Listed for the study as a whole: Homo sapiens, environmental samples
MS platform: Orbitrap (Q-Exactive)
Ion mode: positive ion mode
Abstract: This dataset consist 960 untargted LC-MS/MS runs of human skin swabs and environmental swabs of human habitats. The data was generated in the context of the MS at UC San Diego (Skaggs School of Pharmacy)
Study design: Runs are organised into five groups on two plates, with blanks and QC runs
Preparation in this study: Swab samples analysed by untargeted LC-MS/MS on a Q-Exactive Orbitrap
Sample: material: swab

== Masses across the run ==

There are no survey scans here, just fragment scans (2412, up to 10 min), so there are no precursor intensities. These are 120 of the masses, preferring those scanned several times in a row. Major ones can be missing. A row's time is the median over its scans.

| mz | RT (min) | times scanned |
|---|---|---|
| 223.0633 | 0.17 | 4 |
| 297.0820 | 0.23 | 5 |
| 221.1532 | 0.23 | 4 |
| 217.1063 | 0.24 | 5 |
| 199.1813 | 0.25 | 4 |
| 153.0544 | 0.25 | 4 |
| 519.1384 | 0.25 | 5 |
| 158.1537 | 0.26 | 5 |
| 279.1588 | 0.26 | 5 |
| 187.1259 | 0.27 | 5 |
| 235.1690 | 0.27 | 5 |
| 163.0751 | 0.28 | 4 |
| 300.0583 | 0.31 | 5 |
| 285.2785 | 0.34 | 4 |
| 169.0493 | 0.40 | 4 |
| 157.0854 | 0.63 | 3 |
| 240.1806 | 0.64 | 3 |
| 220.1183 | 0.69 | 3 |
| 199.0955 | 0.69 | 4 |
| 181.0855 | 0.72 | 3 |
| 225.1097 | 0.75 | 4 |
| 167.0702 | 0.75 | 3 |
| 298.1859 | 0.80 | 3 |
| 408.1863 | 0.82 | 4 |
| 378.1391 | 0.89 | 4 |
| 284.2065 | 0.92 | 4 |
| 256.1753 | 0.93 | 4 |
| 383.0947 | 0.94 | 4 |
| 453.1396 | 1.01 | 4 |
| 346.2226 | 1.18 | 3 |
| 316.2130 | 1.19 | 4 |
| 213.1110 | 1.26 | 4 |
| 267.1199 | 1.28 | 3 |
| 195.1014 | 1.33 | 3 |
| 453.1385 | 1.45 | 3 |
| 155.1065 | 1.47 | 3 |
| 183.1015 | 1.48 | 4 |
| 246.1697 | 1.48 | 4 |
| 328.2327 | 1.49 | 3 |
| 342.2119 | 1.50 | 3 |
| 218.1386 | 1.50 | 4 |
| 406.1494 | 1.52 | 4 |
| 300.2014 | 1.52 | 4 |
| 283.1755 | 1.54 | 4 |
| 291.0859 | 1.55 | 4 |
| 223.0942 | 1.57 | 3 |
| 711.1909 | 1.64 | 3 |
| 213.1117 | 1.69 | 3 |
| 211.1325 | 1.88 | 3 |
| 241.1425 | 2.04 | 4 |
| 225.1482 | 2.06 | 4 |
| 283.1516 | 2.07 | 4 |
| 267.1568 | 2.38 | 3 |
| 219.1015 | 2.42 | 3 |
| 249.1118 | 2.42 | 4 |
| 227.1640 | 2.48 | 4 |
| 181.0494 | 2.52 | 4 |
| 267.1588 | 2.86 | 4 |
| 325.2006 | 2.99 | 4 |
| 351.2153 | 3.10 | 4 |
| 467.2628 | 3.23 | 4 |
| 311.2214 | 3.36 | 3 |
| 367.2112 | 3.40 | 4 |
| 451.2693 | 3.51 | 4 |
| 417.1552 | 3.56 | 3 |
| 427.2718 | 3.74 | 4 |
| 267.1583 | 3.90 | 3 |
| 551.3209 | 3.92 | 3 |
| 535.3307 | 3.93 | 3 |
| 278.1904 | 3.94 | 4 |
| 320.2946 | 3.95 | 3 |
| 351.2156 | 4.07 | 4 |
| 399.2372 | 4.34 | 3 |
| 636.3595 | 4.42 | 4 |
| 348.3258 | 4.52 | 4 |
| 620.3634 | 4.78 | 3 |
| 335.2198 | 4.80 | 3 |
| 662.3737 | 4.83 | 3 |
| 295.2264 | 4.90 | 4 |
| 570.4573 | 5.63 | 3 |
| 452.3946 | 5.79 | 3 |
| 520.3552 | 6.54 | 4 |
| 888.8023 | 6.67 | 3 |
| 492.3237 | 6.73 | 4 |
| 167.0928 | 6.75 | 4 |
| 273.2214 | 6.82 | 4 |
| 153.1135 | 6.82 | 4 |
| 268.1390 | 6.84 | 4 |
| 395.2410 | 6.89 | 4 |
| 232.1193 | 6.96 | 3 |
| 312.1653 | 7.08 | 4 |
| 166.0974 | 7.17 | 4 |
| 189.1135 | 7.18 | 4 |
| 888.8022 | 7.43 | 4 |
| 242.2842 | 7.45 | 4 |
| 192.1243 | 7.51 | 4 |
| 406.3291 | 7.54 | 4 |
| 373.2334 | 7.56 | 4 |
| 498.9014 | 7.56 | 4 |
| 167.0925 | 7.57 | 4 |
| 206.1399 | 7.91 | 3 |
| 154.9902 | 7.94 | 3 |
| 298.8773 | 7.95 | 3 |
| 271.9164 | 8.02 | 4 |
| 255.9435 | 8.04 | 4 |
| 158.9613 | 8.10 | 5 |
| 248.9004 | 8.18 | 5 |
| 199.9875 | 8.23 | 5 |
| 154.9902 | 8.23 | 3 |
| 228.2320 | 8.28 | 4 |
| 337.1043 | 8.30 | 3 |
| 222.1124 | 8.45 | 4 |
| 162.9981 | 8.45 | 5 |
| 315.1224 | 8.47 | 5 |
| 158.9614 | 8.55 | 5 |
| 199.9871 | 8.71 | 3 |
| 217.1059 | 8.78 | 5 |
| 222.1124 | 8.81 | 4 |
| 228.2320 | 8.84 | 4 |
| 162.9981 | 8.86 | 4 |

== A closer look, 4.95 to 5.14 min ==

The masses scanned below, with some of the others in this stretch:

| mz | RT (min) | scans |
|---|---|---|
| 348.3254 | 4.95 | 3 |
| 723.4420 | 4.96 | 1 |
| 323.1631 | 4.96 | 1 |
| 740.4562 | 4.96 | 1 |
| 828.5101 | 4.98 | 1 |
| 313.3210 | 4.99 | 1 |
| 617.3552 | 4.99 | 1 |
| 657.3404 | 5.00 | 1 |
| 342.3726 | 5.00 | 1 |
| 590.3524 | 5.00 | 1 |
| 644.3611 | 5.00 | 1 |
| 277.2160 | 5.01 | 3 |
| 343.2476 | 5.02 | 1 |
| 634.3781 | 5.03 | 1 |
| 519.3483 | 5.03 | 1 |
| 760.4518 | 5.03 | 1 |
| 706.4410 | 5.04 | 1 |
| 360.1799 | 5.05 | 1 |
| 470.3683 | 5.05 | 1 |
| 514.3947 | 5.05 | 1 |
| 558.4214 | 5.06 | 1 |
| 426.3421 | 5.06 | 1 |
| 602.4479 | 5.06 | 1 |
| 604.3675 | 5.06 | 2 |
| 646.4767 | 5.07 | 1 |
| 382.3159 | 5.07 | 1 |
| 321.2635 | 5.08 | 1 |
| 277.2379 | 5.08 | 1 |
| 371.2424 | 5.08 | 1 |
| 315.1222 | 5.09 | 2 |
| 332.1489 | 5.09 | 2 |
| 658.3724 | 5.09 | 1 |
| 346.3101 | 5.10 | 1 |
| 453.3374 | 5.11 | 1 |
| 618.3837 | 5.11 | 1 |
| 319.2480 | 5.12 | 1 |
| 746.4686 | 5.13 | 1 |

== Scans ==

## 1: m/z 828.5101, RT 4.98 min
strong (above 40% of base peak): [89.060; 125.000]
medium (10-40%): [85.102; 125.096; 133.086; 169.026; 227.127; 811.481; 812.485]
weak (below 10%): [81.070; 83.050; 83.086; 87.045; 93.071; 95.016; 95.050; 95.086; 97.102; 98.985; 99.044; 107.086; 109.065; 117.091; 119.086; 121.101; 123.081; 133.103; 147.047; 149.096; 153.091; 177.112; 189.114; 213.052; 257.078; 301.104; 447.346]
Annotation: Fragments with one fitting formula: 133.086 C6H13O3+, 95.086 C7H11+, 89.060 C4H9O2+, 87.045 C4H7O2+, 85.102 C6H13+. Commonly read as 133.086 (polyethylene glycol unit), 89.060 (polyethylene glycol unit), though other structures fit.

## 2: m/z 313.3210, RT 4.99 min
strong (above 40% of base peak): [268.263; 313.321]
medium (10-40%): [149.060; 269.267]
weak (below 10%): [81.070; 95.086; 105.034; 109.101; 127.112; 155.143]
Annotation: Likely N-[3-(dimethylamino)propyl]tetradecanamide, CCCCCCCCCCCCCC(=O)NCCCN(C)C or a close isomer (C19H40N2O, [M+H]+).

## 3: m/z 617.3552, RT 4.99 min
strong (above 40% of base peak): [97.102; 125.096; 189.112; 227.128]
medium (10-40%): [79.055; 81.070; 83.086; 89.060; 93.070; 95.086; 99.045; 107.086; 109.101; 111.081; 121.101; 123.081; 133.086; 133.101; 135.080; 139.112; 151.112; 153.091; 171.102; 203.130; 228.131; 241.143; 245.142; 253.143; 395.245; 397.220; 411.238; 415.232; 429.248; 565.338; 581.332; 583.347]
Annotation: Ion formula probably C31H53O12+. This ion alone may not settle the call.

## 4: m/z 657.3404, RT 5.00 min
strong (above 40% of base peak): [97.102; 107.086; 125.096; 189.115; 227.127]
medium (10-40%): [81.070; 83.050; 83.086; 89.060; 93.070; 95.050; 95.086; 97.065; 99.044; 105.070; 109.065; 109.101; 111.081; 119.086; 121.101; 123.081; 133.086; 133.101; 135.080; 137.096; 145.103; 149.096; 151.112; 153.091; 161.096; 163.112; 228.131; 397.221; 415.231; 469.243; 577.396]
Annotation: Fragments with one fitting formula: 133.101 C10H13+, 109.101 C8H13+, 107.086 C8H11+, 97.102 C7H13+, 95.086 C7H11+.

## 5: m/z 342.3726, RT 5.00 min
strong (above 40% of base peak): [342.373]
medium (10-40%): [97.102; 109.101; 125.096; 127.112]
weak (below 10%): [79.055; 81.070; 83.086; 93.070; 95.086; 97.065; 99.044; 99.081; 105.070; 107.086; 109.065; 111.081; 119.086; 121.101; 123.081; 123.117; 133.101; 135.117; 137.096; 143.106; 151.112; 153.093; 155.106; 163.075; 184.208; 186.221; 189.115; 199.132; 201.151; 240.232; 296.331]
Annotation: Ion formula probably C22H48NO+.

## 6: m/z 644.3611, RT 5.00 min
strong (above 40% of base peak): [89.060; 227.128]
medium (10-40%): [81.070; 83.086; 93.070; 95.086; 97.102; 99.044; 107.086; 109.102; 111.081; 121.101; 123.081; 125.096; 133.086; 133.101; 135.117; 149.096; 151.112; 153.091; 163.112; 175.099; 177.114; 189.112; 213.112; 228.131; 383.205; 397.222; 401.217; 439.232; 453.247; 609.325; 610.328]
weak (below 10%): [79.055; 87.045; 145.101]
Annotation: Formula candidates: C32H54NO12+, score 0.13. Precursor loses H2O + NH3 to 609.325. Fragments with one fitting formula: 163.112 C11H15O+, 133.086 C6H13O3+, 107.086 C8H11+, 95.086 C7H11+, 89.060 C4H9O2+. Commonly read as 133.086 (polyethylene glycol unit), 89.060 (polyethylene glycol unit), though other structures fit.

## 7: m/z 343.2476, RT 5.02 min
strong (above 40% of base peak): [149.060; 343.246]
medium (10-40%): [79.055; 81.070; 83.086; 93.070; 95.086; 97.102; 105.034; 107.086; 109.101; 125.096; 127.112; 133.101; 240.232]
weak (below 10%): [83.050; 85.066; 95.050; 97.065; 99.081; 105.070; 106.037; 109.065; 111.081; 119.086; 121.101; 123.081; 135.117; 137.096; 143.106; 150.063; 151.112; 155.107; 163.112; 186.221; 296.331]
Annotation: Fragments with one fitting formula: 127.112 C8H15O+, 109.101 C8H13+, 107.086 C8H11+, 97.102 C7H13+, 81.070 C6H9+.

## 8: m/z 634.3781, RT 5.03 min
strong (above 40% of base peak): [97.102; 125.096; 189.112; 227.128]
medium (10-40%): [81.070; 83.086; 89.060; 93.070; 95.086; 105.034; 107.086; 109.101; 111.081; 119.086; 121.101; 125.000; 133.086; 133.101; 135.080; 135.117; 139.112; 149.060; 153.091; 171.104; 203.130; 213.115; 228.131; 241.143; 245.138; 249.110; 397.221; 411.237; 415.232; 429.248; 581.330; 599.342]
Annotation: Ion formula probably C31H56NO12+.

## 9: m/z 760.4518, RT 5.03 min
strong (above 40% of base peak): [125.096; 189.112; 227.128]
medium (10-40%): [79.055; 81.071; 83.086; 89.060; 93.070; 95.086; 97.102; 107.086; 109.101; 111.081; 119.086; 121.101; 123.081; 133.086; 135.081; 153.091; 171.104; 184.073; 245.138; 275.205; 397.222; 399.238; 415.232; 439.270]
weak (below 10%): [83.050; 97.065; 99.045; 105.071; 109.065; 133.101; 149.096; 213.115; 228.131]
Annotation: Fragments with one fitting formula: 107.086 C8H11+, 97.102 C7H13+, 95.086 C7H11+, 89.060 C4H9O2+, 83.086 C6H11+. Commonly read as 89.060 (polyethylene glycol unit), though other structures fit.

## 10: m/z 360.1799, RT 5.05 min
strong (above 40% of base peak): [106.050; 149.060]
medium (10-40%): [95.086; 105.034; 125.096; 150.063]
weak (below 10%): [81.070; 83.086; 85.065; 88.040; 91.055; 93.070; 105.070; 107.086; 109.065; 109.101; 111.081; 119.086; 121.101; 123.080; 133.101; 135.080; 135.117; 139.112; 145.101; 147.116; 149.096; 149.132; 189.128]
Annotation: Ion formula probably C20H26NO5+. A better scan would help confirm this.

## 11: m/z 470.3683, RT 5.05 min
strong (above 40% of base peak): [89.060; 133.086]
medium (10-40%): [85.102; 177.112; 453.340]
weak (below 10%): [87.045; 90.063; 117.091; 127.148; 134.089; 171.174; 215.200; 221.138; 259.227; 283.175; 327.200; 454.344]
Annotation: Tentatively CCCCCCCCCOCCOCCOCCOCCOCCOCCOCCO (C23H48O8, [M+NH4]+).
Possible structures for C23H48O8 [M+NH4]+ (probability):
  CCCCCCCCCOCCOCCOCCOCCOCCOCCOCCO 0.62
  none of these 0.38

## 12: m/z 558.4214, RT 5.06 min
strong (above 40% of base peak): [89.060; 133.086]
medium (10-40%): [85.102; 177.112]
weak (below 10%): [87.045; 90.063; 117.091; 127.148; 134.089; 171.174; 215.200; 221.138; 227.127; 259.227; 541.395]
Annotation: Tentatively CCCCCCCCCOCCOCCOCCOCCOCCOCCOCCOCCOCCO (C27H56O10, [M+NH4]+).
Possible structures for C27H56O10 [M+NH4]+ (probability):
  CCCCCCCCCOCCOCCOCCOCCOCCOCCOCCOCCOCCO 0.69
  none of these 0.31

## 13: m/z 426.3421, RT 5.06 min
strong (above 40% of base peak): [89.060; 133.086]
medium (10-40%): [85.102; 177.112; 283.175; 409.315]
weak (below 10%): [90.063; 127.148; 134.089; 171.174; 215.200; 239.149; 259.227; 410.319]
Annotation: Tentatively CCCCCCCCCOCCOCCOCCOCCOCCOCCO (C21H44O7, [M+NH4]+). Likely class: Organooxygen compounds.
Possible structures for C21H44O7 [M+NH4]+ (probability):
  CCCCCCCCCOCCOCCOCCOCCOCCOCCO 0.66
  none of these 0.34

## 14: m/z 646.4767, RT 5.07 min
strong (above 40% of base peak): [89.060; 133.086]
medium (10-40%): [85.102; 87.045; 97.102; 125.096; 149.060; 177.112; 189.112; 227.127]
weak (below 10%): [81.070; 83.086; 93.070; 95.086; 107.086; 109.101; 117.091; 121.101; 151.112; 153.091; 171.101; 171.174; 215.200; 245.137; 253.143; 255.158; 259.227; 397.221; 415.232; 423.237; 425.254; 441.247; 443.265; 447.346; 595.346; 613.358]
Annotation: Tentatively CCCCCCCCCOCCOCCOCCOCCOCCOCCOCCOCCOCCOCCOCCO or a related isomer (C31H64O12, [M+NH4]+).
Possible structures for C31H64O12 [M+NH4]+ (probability):
  CCCCCCCCCOCCOCCOCCOCCOCCOCCOCCOCCOCCOCCOCCO 0.36
  none of these 0.64

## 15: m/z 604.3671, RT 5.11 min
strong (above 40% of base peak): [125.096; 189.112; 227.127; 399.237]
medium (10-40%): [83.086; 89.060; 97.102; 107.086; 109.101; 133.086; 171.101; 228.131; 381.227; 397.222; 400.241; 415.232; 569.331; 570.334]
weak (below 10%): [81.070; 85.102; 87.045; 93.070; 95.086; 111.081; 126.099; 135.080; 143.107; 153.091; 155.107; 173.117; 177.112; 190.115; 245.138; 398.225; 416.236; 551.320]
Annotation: Ion formula probably C30H54NO11+.

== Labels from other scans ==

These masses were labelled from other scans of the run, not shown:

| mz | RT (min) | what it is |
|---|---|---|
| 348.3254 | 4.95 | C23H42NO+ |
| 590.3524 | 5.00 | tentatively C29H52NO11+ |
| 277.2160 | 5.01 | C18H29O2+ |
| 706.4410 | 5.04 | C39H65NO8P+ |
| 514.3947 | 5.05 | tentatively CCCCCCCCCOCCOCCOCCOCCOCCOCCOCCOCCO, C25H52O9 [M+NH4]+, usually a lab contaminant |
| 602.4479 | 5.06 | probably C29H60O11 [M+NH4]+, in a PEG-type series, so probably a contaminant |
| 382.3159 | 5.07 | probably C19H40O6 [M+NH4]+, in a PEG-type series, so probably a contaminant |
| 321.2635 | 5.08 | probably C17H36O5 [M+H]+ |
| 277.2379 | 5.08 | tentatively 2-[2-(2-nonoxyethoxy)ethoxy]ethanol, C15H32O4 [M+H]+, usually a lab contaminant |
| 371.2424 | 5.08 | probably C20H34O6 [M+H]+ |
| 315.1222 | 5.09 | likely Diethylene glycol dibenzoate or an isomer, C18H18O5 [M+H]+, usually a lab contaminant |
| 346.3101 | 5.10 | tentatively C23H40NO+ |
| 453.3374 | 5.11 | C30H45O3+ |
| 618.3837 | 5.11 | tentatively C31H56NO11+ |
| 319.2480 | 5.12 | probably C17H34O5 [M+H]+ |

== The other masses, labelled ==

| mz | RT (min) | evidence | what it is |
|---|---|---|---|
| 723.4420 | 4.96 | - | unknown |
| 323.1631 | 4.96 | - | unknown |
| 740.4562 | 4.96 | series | probably an ethoxylated polymer, in a series 44.026 Da apart in neutral mass |
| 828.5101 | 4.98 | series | probably an ethoxylated polymer, in a series 44.026 Da apart in neutral mass |
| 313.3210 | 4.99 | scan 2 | likely N-[3-(dimethylamino)propyl]tetradecanamide or an isomer, C19H40N2O [M+H]+, usually a lab contaminant |
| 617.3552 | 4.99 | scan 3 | tentatively C31H53O12+ |
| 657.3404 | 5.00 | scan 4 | unknown |
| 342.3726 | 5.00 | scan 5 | tentatively C22H48NO+ |
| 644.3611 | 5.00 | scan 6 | unknown |
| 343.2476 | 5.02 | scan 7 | unknown |
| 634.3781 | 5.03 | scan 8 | tentatively C31H56NO12+ |
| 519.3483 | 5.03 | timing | probably [M+Na]+ of the molecule that gives 514.3947 (tentatively CCCCCCCCCOCCOCCOCCOCCOCCOCCOCCOCCO), usually a lab contaminant |
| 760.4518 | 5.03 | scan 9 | unknown |
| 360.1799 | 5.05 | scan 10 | tentatively C20H26NO5+ |
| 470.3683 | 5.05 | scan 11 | tentatively CCCCCCCCCOCCOCCOCCOCCOCCOCCOCCO, C23H48O8 [M+NH4]+, usually a lab contaminant |
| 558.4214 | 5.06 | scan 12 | tentatively CCCCCCCCCOCCOCCOCCOCCOCCOCCOCCOCCOCCO, C27H56O10 [M+NH4]+, usually a lab contaminant |
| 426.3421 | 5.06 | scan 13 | tentatively CCCCCCCCCOCCOCCOCCOCCOCCOCCO, C21H44O7 [M+NH4]+, usually a lab contaminant |
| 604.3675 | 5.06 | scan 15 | tentatively C30H54NO11+ |
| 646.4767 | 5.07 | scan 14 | tentatively CCCCCCCCCOCCOCCOCCOCCOCCOCCOCCOCCOCCOCCOCCO or an isomer, C31H64O12 [M+NH4]+, usually a lab contaminant |
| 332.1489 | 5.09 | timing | probably [M+NH4]+ of the molecule that gives 315.1222 (likely Diethylene glycol dibenzoate or an isomer), usually a lab contaminant |
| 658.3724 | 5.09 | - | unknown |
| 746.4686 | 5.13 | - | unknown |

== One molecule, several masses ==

- At 5.05 min, 2 masses probably come from one molecule, tentatively CCCCCCCCCOCCOCCOCCOCCOCCOCCOCCOCCO (C25H52O9), usually a lab contaminant: 514.3947 [M+NH4]+ and 519.3483 [M+Na]+.
- At 5.09 min, 2 masses probably come from one molecule, likely Diethylene glycol dibenzoate or an isomer (C18H18O5), usually a lab contaminant: 315.1222 [M+H]+ and 332.1489 [M+NH4]+.